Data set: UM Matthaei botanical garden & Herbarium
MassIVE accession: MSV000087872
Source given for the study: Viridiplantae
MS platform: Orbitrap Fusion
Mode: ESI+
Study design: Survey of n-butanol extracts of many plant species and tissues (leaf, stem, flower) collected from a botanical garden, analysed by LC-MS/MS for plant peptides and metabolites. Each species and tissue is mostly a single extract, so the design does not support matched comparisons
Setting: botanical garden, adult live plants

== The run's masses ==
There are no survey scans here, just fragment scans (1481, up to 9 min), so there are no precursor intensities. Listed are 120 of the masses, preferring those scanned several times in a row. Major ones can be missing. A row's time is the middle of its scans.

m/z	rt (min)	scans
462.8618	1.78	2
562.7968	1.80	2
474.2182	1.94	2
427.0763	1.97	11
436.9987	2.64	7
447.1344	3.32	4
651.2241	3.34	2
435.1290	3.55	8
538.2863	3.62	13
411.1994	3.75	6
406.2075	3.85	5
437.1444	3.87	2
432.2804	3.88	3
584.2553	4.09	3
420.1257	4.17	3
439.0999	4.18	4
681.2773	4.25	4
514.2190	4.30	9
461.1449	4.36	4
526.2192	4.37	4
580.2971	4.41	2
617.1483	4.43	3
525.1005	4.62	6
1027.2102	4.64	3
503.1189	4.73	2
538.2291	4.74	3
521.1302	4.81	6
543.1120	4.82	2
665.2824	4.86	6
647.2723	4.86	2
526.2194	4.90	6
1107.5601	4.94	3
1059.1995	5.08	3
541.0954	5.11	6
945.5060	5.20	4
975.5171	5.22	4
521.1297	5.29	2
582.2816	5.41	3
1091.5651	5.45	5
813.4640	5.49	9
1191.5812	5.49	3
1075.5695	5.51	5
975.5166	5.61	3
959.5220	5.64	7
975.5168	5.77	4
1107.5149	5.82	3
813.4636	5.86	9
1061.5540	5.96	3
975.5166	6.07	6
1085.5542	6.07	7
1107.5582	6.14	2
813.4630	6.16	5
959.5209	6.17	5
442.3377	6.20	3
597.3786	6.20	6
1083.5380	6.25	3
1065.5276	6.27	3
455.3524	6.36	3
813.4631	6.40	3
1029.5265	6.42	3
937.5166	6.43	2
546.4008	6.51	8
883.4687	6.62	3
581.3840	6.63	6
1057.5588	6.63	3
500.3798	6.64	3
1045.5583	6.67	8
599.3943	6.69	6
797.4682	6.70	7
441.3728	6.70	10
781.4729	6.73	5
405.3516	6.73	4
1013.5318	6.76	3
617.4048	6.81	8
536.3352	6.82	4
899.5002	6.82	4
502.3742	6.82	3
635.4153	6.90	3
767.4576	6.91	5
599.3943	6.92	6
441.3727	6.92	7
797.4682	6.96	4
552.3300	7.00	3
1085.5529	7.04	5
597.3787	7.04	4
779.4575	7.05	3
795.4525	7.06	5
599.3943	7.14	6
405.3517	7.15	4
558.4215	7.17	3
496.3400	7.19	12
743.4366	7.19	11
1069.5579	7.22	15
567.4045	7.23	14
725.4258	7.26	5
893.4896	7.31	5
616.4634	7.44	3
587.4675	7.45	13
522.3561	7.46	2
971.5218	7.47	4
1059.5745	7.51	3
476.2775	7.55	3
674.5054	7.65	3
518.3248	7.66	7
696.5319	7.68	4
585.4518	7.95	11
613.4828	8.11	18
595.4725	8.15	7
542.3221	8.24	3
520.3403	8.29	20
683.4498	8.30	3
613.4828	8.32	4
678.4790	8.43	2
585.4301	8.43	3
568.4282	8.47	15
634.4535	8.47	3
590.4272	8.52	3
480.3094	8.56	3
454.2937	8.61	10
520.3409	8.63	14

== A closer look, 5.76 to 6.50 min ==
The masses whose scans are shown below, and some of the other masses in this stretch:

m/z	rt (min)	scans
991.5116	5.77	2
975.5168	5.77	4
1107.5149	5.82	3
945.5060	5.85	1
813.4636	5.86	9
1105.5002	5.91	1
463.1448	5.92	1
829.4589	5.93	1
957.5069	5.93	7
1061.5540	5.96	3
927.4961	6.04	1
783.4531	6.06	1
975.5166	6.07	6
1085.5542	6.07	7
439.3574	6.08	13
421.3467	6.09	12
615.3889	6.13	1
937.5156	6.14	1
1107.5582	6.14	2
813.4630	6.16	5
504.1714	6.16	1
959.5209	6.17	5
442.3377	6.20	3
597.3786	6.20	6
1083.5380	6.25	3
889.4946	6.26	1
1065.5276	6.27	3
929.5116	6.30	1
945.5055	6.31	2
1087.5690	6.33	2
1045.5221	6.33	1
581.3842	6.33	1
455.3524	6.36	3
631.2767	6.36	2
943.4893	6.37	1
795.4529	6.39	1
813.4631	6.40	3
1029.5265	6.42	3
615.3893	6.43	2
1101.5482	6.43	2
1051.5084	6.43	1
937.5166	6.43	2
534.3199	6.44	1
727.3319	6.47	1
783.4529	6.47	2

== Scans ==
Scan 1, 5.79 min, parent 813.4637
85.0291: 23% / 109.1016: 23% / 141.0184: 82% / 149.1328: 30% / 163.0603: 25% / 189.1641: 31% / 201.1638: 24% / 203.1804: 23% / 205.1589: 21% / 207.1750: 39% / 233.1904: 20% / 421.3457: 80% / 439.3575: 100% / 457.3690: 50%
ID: Tentatively Kudzusaponin SA1, CC1(C)CC2C3=CCC4C5(C)CCC(OC6OC(C(=O)O)C(O)C(O)C6OC6OC(CO)C(O)C(O)C6O)C(C)(CO)C5CCC4(C)C3(C)CCC2(C)C(O)C1O or a related isomer (C42H68O15, [M+H]+).
Structure candidates for C42H68O15 [M+H]+, most likely first:
Kudzusaponin SA1, CC1(C)CC2C3=CCC4C5(C)CCC(OC6OC(C(=O)O)C(O)C(O)C6OC6OC(CO)C(O)C(O)C6O)C(C)(CO)C5CCC4(C)C3(C)CCC2(C)C(O)C1O: 16%
none of these: 84%
Peaks:
85.0291 C4H5O2+
109.1016 C8H13+
141.0184 C6H5O4+
163.0603 C6H11O5+
189.1641 C14H21+
203.1804 C15H23+
205.1589 C14H21O+
207.1750 C14H23O+
233.1904 C16H25O+
439.3575 C30H47O2+
457.3690 C30H49O3+

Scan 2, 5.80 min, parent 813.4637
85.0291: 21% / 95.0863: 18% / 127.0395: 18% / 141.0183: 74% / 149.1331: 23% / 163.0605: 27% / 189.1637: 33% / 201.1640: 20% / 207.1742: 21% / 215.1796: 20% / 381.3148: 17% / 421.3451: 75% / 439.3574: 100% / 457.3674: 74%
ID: Tentatively Kudzusaponin SA1, CC1(C)CC2C3=CCC4C5(C)CCC(OC6OC(C(=O)O)C(O)C(O)C6OC6OC(CO)C(O)C(O)C6O)C(C)(CO)C5CCC4(C)C3(C)CCC2(C)C(O)C1O or a related isomer (C42H68O15, [M+H]+).
Structure candidates for C42H68O15 [M+H]+, most likely first:
Kudzusaponin SA1, CC1(C)CC2C3=CCC4C5(C)CCC(OC6OC(C(=O)O)C(O)C(O)C6OC6OC(CO)C(O)C(O)C6O)C(C)(CO)C5CCC4(C)C3(C)CCC2(C)C(O)C1O: 16%
none of these: 84%
Peaks:
85.0291 C4H5O2+
95.0863 C7H11+
127.0395 C6H7O3+
141.0183 C6H5O4+
163.0605 C6H11O5+
189.1637 C14H21+
207.1742 C14H23O+
215.1796 C16H23+
381.3148 C27H41O+
439.3574 C30H47O2+
457.3674 C30H49O3+

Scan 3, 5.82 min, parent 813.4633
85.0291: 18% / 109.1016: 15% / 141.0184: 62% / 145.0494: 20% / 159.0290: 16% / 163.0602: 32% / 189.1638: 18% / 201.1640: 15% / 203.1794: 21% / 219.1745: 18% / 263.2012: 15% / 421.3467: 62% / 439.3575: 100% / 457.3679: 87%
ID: Tentatively Kudzusaponin SA1, CC1(C)CC2C3=CCC4C5(C)CCC(OC6OC(C(=O)O)C(O)C(O)C6OC6OC(CO)C(O)C(O)C6O)C(C)(CO)C5CCC4(C)C3(C)CCC2(C)C(O)C1O or a related isomer (C42H68O15, [M+H]+).
Structure candidates for C42H68O15 [M+H]+, most likely first:
Kudzusaponin SA1, CC1(C)CC2C3=CCC4C5(C)CCC(OC6OC(C(=O)O)C(O)C(O)C6OC6OC(CO)C(O)C(O)C6O)C(C)(CO)C5CCC4(C)C3(C)CCC2(C)C(O)C1O: 16%
none of these: 84%
Peaks:
85.0291 C4H5O2+
109.1016 C8H13+
141.0184 C6H5O4+
145.0494 C6H9O4+
159.0290 C6H7O5+
163.0602 C6H11O5+
189.1638 C14H21+
203.1794 C15H23+
219.1745 C15H23O+
263.2012 C17H27O2+
421.3467 C30H45O+
439.3575 C30H47O2+
457.3679 C30H49O3+

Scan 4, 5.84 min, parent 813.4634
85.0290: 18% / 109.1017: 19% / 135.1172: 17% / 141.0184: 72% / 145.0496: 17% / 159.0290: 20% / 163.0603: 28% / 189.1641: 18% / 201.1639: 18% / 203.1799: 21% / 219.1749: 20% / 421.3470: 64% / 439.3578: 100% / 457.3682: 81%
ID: Tentatively Kudzusaponin SA1, CC1(C)CC2C3=CCC4C5(C)CCC(OC6OC(C(=O)O)C(O)C(O)C6OC6OC(CO)C(O)C(O)C6O)C(C)(CO)C5CCC4(C)C3(C)CCC2(C)C(O)C1O or a related isomer (C42H68O15, [M+H]+).
Structure candidates for C42H68O15 [M+H]+, most likely first:
Kudzusaponin SA1, CC1(C)CC2C3=CCC4C5(C)CCC(OC6OC(C(=O)O)C(O)C(O)C6OC6OC(CO)C(O)C(O)C6O)C(C)(CO)C5CCC4(C)C3(C)CCC2(C)C(O)C1O: 16%
none of these: 84%
Peaks:
85.0290 C4H5O2+
109.1017 C8H13+
141.0184 C6H5O4+
145.0496 C6H9O4+
159.0290 C6H7O5+
163.0603 C6H11O5+
189.1641 C14H21+
203.1799 C15H23+
219.1749 C15H23O+
421.3470 C30H45O+
439.3578 C30H47O2+
457.3682 C30H49O3+

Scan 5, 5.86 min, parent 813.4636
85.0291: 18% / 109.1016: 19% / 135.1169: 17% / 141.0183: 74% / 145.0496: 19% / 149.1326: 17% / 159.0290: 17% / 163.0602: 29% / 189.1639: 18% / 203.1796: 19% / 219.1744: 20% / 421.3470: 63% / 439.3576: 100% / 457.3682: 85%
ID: Tentatively Kudzusaponin SA1, CC1(C)CC2C3=CCC4C5(C)CCC(OC6OC(C(=O)O)C(O)C(O)C6OC6OC(CO)C(O)C(O)C6O)C(C)(CO)C5CCC4(C)C3(C)CCC2(C)C(O)C1O or a related isomer (C42H68O15, [M+H]+).
Structure candidates for C42H68O15 [M+H]+, most likely first:
Kudzusaponin SA1, CC1(C)CC2C3=CCC4C5(C)CCC(OC6OC(C(=O)O)C(O)C(O)C6OC6OC(CO)C(O)C(O)C6O)C(C)(CO)C5CCC4(C)C3(C)CCC2(C)C(O)C1O: 16%
none of these: 84%
Peaks:
85.0291 C4H5O2+
109.1016 C8H13+
141.0183 C6H5O4+
145.0496 C6H9O4+
159.0290 C6H7O5+
163.0602 C6H11O5+
189.1639 C14H21+
203.1796 C15H23+
219.1744 C15H23O+
421.3470 C30H45O+
439.3576 C30H47O2+
457.3682 C30H49O3+

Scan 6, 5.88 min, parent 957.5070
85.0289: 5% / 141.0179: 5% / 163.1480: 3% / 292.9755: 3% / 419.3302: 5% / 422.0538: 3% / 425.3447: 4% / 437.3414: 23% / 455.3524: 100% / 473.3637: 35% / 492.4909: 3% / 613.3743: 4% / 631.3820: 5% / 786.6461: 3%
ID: C48H77O19+; most likely C48H76O19 as [M+H]+. No structure assigned.
Structure candidates for C48H76O19 [M+H]+, most likely first:
CC1OC(OC2C(OC3C(OC4CCC5(C)C(CCC6(C)C5CC=C5C7CC(C)(C)CC(O)C7(C)CC(=O)C56C)C4(C)CO)OC(C(=O)O)C(O)C3O)OC(CO)C(O)C2O)C(O)C(O)C1O: 7%
CC1OC(OC2C(OC3C(OC4CCC5(C)C(CCC6(C)C5C(=O)C=C5C7CC(C)(C)CC(O)C7(C)CCC56C)C4(C)CO)OC(C(=O)O)C(O)C3O)OC(CO)C(O)C2O)C(O)C(O)C1O: 4%
none of these: 89%
Peaks:
85.0289 C4H5O2+
141.0179 C6H5O4+
419.3302 C30H43O+
425.3447 C29H45O2+
437.3414 C30H45O2+
455.3524 C30H47O3+
473.3637 C30H49O4+

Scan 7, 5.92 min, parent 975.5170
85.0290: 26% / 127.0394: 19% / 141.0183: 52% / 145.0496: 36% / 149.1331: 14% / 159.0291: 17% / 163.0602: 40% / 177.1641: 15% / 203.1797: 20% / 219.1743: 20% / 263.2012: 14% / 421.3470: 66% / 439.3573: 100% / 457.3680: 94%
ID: C48H79O20+; most likely C48H78O20 as [M+H]+. No structure assigned.
Peaks:
85.0290 C4H5O2+
127.0394 C6H7O3+
141.0183 C6H5O4+
145.0496 C6H9O4+
159.0291 C6H7O5+
163.0602 C6H11O5+
177.1641 C13H21+
203.1797 C15H23+
219.1743 C15H23O+
263.2012 C17H27O2+
421.3470 C30H45O+
439.3573 C30H47O2+
457.3680 C30H49O3+

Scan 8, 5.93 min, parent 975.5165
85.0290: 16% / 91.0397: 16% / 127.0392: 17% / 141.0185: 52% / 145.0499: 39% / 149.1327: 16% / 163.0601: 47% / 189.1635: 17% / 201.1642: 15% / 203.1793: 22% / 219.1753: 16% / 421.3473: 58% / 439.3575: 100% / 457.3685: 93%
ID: C48H79O20+; most likely C48H78O20 as [M+H]+. No structure assigned.
Peaks:
85.0290 C4H5O2+
91.0397 C3H7O3+
127.0392 C6H7O3+
141.0185 C6H5O4+
145.0499 C6H9O4+
163.0601 C6H11O5+
189.1635 C14H21+
203.1793 C15H23+
219.1753 C15H23O+
421.3473 C30H45O+
439.3575 C30H47O2+
457.3685 C30H49O3+

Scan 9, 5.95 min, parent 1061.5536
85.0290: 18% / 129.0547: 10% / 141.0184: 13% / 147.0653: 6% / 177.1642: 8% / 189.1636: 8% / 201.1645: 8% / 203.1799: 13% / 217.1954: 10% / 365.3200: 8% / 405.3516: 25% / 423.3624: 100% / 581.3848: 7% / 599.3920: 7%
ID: C52H85O22+; most likely C52H84O22 as [M+H]+. No structure assigned.
Peaks:
85.0290 C4H5O2+
129.0547 C6H9O3+
141.0184 C6H5O4+
147.0653 C6H11O4+
177.1642 C13H21+
189.1636 C14H21+
203.1799 C15H23+
217.1954 C16H25+
365.3200 C27H41+
405.3516 C30H45+
423.3624 C30H47O+

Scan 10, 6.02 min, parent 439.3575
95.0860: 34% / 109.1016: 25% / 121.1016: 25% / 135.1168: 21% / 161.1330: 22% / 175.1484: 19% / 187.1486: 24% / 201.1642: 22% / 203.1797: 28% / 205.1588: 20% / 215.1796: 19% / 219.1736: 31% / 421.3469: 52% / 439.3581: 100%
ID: The ion is C30H47O2+. Likely class: Prenol lipids.
Peaks:
95.0860 C7H11+
109.1016 C8H13+
121.1016 C9H13+
161.1330 C12H17+
175.1484 C13H19+
187.1486 C14H19+
203.1797 C15H23+
205.1588 C14H21O+
215.1796 C16H23+
421.3469 C30H45O+ (loss of H2O)
439.3581 precursor

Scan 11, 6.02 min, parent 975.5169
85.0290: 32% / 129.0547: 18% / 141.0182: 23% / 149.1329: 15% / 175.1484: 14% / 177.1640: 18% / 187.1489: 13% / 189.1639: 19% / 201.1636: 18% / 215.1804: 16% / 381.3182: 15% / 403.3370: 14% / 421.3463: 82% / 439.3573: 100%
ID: C48H79O20+; most likely C48H78O20 as [M+H]+. No structure assigned.
Peaks:
85.0290 C4H5O2+
129.0547 C6H9O3+
141.0182 C6H5O4+
175.1484 C13H19+
177.1640 C13H21+
187.1489 C14H19+
189.1639 C14H21+
215.1804 C16H23+
403.3370 C30H43+
421.3463 C30H45O+
439.3573 C30H47O2+

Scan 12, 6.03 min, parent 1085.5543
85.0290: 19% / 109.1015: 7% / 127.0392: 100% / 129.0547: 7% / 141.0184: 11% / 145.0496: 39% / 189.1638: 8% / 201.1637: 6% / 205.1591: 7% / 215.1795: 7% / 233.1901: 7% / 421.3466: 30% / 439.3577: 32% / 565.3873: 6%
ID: The ion is C54H85O22+. Likely class: Prenol lipids.
Peaks:
85.0290 C4H5O2+
109.1015 C8H13+
127.0392 C6H7O3+
129.0547 C6H9O3+
141.0184 C6H5O4+
145.0496 C6H9O4+
189.1638 C14H21+
205.1591 C14H21O+
215.1795 C16H23+
233.1901 C16H25O+
421.3466 C30H45O+
439.3577 C30H47O2+

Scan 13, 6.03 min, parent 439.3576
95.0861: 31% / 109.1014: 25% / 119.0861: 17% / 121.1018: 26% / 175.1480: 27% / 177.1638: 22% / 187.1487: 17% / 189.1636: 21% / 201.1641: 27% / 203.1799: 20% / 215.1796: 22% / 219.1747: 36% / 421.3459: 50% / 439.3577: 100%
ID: The ion is C30H47O2+.
Peaks:
95.0861 C7H11+
109.1014 C8H13+
119.0861 C9H11+
121.1018 C9H13+
175.1480 C13H19+
177.1638 C13H21+
187.1487 C14H19+
189.1636 C14H21+
203.1799 C15H23+
215.1796 C16H23+
219.1747 C15H23O+
421.3459 C30H45O+ (loss of H2O)
439.3577 precursor

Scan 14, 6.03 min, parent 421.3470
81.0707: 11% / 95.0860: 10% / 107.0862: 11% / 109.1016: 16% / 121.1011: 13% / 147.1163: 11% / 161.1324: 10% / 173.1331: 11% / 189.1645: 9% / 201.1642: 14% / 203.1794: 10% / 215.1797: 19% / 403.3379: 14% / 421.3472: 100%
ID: The ion is C30H45O+.
Peaks:
81.0707 C6H9+
95.0860 C7H11+
107.0862 C8H11+
109.1016 C8H13+
121.1011 C9H13+
161.1324 C12H17+
173.1331 C13H17+
189.1645 C14H21+
203.1794 C15H23+
215.1797 C16H23+
403.3379 C30H43+ (loss of H2O)
421.3472 precursor

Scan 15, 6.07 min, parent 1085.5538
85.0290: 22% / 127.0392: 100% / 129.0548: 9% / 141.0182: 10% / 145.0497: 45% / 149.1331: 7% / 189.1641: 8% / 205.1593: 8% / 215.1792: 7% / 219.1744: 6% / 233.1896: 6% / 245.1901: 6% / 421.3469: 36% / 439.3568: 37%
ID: The ion is C54H85O22+. Likely class: Prenol lipids.
Peaks:
85.0290 C4H5O2+
127.0392 C6H7O3+
129.0548 C6H9O3+
141.0182 C6H5O4+
145.0497 C6H9O4+
189.1641 C14H21+
205.1593 C14H21O+
215.1792 C16H23+
219.1744 C15H23O+
233.1896 C16H25O+
245.1901 C17H25O+
421.3469 C30H45O+
439.3568 C30H47O2+

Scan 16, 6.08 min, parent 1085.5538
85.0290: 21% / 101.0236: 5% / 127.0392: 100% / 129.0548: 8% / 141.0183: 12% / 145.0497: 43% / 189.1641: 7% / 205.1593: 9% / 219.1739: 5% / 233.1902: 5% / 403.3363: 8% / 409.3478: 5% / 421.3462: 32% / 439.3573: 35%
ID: The ion is C54H85O22+. Likely class: Prenol lipids.
Peaks:
85.0290 C4H5O2+
101.0236 C4H5O3+
127.0392 C6H7O3+
129.0548 C6H9O3+
141.0183 C6H5O4+
145.0497 C6H9O4+
189.1641 C14H21+
205.1593 C14H21O+
233.1902 C16H25O+
403.3363 C30H43+
409.3478 C29H45O+
421.3462 C30H45O+
439.3573 C30H47O2+

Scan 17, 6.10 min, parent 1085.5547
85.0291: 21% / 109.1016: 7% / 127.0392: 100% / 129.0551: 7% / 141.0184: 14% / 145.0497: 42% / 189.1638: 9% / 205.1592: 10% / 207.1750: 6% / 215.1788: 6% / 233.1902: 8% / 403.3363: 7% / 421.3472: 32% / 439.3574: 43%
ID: The ion is C54H85O22+. Likely class: Prenol lipids.
Peaks:
85.0291 C4H5O2+
109.1016 C8H13+
127.0392 C6H7O3+
129.0551 C6H9O3+
141.0184 C6H5O4+
145.0497 C6H9O4+
189.1638 C14H21+
205.1592 C14H21O+
207.1750 C14H23O+
233.1902 C16H25O+
403.3363 C30H43+
421.3472 C30H45O+
439.3574 C30H47O2+

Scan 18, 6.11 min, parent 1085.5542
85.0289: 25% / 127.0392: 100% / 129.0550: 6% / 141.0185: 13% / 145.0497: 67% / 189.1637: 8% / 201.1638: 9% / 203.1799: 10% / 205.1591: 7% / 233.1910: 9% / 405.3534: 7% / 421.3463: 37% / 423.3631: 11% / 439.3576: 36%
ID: The ion is C54H85O22+. Likely class: Prenol lipids.
Peaks:
85.0289 C4H5O2+
127.0392 C6H7O3+
129.0550 C6H9O3+
141.0185 C6H5O4+
145.0497 C6H9O4+
189.1637 C14H21+
203.1799 C15H23+
205.1591 C14H21O+
233.1910 C16H25O+
405.3534 C30H45+
421.3463 C30H45O+
423.3631 C30H47O+
439.3576 C30H47O2+

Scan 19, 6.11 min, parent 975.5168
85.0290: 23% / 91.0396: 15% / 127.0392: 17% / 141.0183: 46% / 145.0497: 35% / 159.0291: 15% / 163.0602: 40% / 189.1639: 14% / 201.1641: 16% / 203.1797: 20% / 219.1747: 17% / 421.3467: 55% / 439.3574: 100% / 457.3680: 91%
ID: C48H79O20+; most likely C48H78O20 as [M+H]+. No structure assigned.
Peaks:
85.0290 C4H5O2+
91.0396 C3H7O3+
127.0392 C6H7O3+
141.0183 C6H5O4+
145.0497 C6H9O4+
159.0291 C6H7O5+
163.0602 C6H11O5+
189.1639 C14H21+
203.1797 C15H23+
219.1747 C15H23O+
421.3467 C30H45O+
439.3574 C30H47O2+
457.3680 C30H49O3+

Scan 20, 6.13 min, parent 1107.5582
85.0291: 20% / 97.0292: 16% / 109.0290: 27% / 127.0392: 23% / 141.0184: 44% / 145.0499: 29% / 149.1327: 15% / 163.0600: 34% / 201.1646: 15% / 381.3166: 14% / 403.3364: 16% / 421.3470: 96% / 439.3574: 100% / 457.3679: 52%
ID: C53H87O24+; most likely C53H86O24 as [M+H]+. No structure assigned.
Structure candidates for C53H86O24 [M+H]+, most likely first:
Soyasaponin A2, CC1(C)CC2C3=CCC4C5(C)CCC(OC6OC(C(=O)O)C(O)C(O)C6OC6OC(CO)C(O)C(O)C6O)C(C)(CO)C5CCC4(C)C3(C)CCC2(C)C(OC2OCC(O)C(OC3OC(CO)C(O)C(O)C3O)C2O)C1O: 24%
CC1(C)CC2C3=CCC4C5(C)CCC(OC6OC(C(=O)O)C(O)C(O)C6OC6OC(CO)C(O)C(O)C6OC6OC(CO)C(O)C(O)C6O)C(C)(CO)C5CCC4(C)C3(C)CCC2(C)C(OC2OCC(O)C(O)C2O)C1O: 10%
CC1(C)CC2C3=CCC4C5(C)CCC(OC6OC(C(=O)O)C(O)C(O)C6OC6OC(CO)C(O)C(O)C6O)C(C)(CO)C5CCC4(C)C3(C)CCC2(C)C(OC2OCC(O)C(O)C2OC2OC(CO)C(O)C(O)C2O)C1O: 9%
none of these: 57%
Peaks:
85.0291 C4H5O2+
97.0292 C5H5O2+
109.0290 C6H5O2+
127.0392 C6H7O3+
141.0184 C6H5O4+
145.0499 C6H9O4+
163.0600 C6H11O5+
381.3166 C27H41O+
403.3364 C30H43+
421.3470 C30H45O+
439.3574 C30H47O2+
457.3679 C30H49O3+

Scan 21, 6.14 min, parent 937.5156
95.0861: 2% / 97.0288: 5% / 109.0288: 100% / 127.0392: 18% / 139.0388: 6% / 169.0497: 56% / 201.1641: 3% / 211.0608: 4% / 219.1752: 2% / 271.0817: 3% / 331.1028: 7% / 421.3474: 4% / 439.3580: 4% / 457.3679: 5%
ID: The ion is C49H77O17+.
Peaks:
97.0288 C5H5O2+
109.0288 C6H5O2+
127.0392 C6H7O3+
139.0388 C7H7O3+
169.0497 C8H9O4+
211.0608 C10H11O5+
331.1028 C14H19O9+
421.3474 C30H45O+
439.3580 C30H47O2+
457.3679 C30H49O3+

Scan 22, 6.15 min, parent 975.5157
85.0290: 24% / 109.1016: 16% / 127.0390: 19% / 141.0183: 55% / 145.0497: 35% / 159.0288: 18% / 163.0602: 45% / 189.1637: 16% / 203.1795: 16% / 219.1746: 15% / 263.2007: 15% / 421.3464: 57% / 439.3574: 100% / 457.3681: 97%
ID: C48H79O20+; most likely C48H78O20 as [M+H]+. No structure assigned.
Peaks:
85.0290 C4H5O2+
109.1016 C8H13+
127.0390 C6H7O3+
141.0183 C6H5O4+
145.0497 C6H9O4+
159.0288 C6H7O5+
163.0602 C6H11O5+
189.1637 C14H21+
203.1795 C15H23+
219.1746 C15H23O+
263.2007 C17H27O2+
421.3464 C30H45O+
439.3574 C30H47O2+
457.3681 C30H49O3+

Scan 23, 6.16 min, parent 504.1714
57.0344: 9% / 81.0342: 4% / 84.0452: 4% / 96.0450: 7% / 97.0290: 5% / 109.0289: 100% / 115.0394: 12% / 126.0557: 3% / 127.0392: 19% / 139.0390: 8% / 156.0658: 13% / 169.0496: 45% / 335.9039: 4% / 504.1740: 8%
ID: Tentative composition C21H30NO13+. Likely class: Carboxylic acids and derivatives.
Peaks:
57.0344 C3H5O+
96.0450 C5H6NO+
97.0290 C5H5O2+
109.0289 C6H5O2+
115.0394 C5H7O3+
127.0392 C6H7O3+
139.0390 C7H7O3+
156.0658 C7H10NO3+
169.0496 C8H9O4+
504.1740 precursor

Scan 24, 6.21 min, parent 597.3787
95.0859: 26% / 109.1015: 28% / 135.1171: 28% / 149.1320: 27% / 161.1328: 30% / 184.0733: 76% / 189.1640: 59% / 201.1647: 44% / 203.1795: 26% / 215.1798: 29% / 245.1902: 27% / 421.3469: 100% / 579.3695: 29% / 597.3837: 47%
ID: Best formula C36H52O7 as [M+H]+; not identified further.
Peaks:
95.0859 C7H11+
109.1015 C8H13+
161.1328 C12H17+
189.1640 C14H21+
203.1795 C15H23+
215.1798 C16H23+
245.1902 C17H25O+
421.3469 C30H45O+ (loss of C6H8O6)
579.3695 C36H51O6+ (loss of H2O)
597.3837 precursor

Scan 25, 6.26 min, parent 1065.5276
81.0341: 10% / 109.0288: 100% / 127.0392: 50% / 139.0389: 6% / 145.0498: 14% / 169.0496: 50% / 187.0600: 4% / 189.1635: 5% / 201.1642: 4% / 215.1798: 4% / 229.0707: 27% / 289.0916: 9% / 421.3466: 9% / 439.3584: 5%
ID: Tentative composition C54H81O21+. Another ion of the same compound would help confirm this.
Peaks:
81.0341 C5H5O+
109.0288 C6H5O2+
127.0392 C6H7O3+
139.0389 C7H7O3+
145.0498 C6H9O4+
169.0496 C8H9O4+
187.0600 C8H11O5+
189.1635 C14H21+
229.0707 C10H13O6+
289.0916 C12H17O8+
421.3466 C30H45O+
439.3584 C30H47O2+

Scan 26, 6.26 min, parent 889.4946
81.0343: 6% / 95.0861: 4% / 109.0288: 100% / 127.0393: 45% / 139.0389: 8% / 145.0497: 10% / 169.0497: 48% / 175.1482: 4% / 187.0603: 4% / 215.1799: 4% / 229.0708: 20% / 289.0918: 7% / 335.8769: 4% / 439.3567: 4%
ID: Tentative composition C48H73O15+.
Peaks:
81.0343 C5H5O+
109.0288 C6H5O2+
127.0393 C6H7O3+
139.0389 C7H7O3+
145.0497 C6H9O4+
169.0497 C8H9O4+
175.1482 C13H19+
215.1799 C16H23+
229.0708 C10H13O6+
289.0918 C12H17O8+
439.3567 C30H47O2+

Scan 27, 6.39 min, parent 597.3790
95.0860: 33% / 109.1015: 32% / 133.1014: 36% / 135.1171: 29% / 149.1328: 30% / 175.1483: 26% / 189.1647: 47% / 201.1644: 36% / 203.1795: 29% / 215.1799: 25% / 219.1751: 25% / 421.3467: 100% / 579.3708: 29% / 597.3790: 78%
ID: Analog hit: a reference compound | CC(=O)OCC1(C)C(OC(C)=O)CCC2(C)CC3CCC4C(=CC(=O)C5C(C)(C)C(OC(C)=O)CCC45C)CC3(C)CC21 | [M+H]+ | delta -2.0157 | -H2. (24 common, 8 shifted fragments) That gives C36H52O7 ([M+H]+). The scaffold is a hypothesis.
Peaks:
95.0860 C7H11+
109.1015 C8H13+
133.1014 C10H13+
175.1483 C13H19+
189.1647 C14H21+
203.1795 C15H23+
215.1799 C16H23+
219.1751 C15H23O+
421.3467 C30H45O+ (loss of C6H8O6)
579.3708 C36H51O6+ (loss of H2O)
597.3790 precursor

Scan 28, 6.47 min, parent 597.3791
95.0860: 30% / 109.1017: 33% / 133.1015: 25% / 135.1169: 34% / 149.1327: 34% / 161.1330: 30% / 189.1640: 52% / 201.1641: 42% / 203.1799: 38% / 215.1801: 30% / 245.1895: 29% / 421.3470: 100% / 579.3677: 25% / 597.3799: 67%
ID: Level 3: related to the [M+H]+ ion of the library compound, CC(=O)OCC1(C)C(OC(C)=O)CCC2(C)CC3CCC4C(=CC(=O)C5C(C)(C)C(OC(C)=O)CCC45C)CC3(C)CC21, with -H2 (-2.0157 Da). (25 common, 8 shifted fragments) So [M+H]+ of C36H52O7. The scaffold is a hypothesis.
Peaks:
95.0860 C7H11+
109.1017 C8H13+
133.1015 C10H13+
161.1330 C12H17+
189.1640 C14H21+
203.1799 C15H23+
215.1801 C16H23+
421.3470 C30H45O+ (loss of C6H8O6)
579.3677 C36H51O6+ (loss of H2O)
597.3799 precursor

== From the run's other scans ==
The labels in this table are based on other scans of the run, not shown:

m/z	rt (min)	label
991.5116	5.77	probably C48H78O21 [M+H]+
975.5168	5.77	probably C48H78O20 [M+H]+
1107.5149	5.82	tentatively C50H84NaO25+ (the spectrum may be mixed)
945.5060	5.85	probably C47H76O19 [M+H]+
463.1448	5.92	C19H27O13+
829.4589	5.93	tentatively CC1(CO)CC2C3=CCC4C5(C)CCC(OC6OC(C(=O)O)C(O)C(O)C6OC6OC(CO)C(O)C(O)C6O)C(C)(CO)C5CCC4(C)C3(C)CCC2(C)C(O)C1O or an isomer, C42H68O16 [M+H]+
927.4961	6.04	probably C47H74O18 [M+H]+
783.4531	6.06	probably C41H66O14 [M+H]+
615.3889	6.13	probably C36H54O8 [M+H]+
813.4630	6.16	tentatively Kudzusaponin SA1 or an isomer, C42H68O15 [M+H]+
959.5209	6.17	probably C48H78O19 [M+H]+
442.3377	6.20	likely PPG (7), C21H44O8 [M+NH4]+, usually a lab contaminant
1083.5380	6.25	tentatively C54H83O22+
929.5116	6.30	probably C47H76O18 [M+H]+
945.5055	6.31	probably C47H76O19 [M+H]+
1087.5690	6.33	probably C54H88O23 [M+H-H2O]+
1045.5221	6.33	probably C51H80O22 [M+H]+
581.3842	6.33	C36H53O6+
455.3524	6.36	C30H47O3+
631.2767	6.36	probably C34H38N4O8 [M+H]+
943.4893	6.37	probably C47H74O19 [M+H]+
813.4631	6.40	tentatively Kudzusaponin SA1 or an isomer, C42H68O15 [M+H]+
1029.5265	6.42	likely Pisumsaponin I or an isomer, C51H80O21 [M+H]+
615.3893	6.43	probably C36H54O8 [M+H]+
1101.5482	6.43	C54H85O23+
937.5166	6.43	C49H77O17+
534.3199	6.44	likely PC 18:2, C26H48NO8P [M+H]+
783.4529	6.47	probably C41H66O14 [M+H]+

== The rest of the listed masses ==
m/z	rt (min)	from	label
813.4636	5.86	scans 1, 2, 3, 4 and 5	tentatively Kudzusaponin SA1 or an isomer, C42H68O15 [M+H]+
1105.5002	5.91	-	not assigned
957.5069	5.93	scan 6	probably C48H76O19 [M+H]+
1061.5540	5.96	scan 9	probably C52H84O22 [M+H]+
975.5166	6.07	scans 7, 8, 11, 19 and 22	probably C48H78O20 [M+H]+
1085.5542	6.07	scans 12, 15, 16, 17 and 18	C54H85O22+
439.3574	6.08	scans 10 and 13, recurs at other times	C30H47O2+ (perhaps background, or a peak's tail)
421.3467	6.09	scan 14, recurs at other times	C30H45O+ (perhaps background, or a peak's tail)
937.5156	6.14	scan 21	C49H77O17+
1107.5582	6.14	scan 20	probably C53H86O24 [M+H]+
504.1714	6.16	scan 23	tentatively C21H30NO13+
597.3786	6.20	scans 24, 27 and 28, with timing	probably [M+H-H2O]+ of the molecule that gives 615.3889 (C36H54O8)
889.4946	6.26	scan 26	tentatively C48H73O15+
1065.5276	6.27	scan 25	tentatively C54H81O21+
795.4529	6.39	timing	probably [M+H-H2O]+ of the molecule that gives 813.4631 (tentatively Kudzusaponin SA1 or an isomer)
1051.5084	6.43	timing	probably [M+Na]+ of the molecule that gives 1029.5265 (likely Pisumsaponin I or an isomer)
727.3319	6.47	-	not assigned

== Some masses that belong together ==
- At 6.13 min, 2 masses probably come from one molecule, C36H54O8: 615.3889 [M+H]+ and 597.3786 [M+H-H2O]+.
- At 6.40 min, 2 masses probably come from one molecule, tentatively Kudzusaponin SA1 or an isomer (C42H68O15): 813.4631 [M+H]+ and 795.4529 [M+H-H2O]+.
- At 6.42 min, 2 masses probably come from one molecule, likely Pisumsaponin I or an isomer (C51H80O21): 1029.5265 [M+H]+ and 1051.5084 [M+Na]+.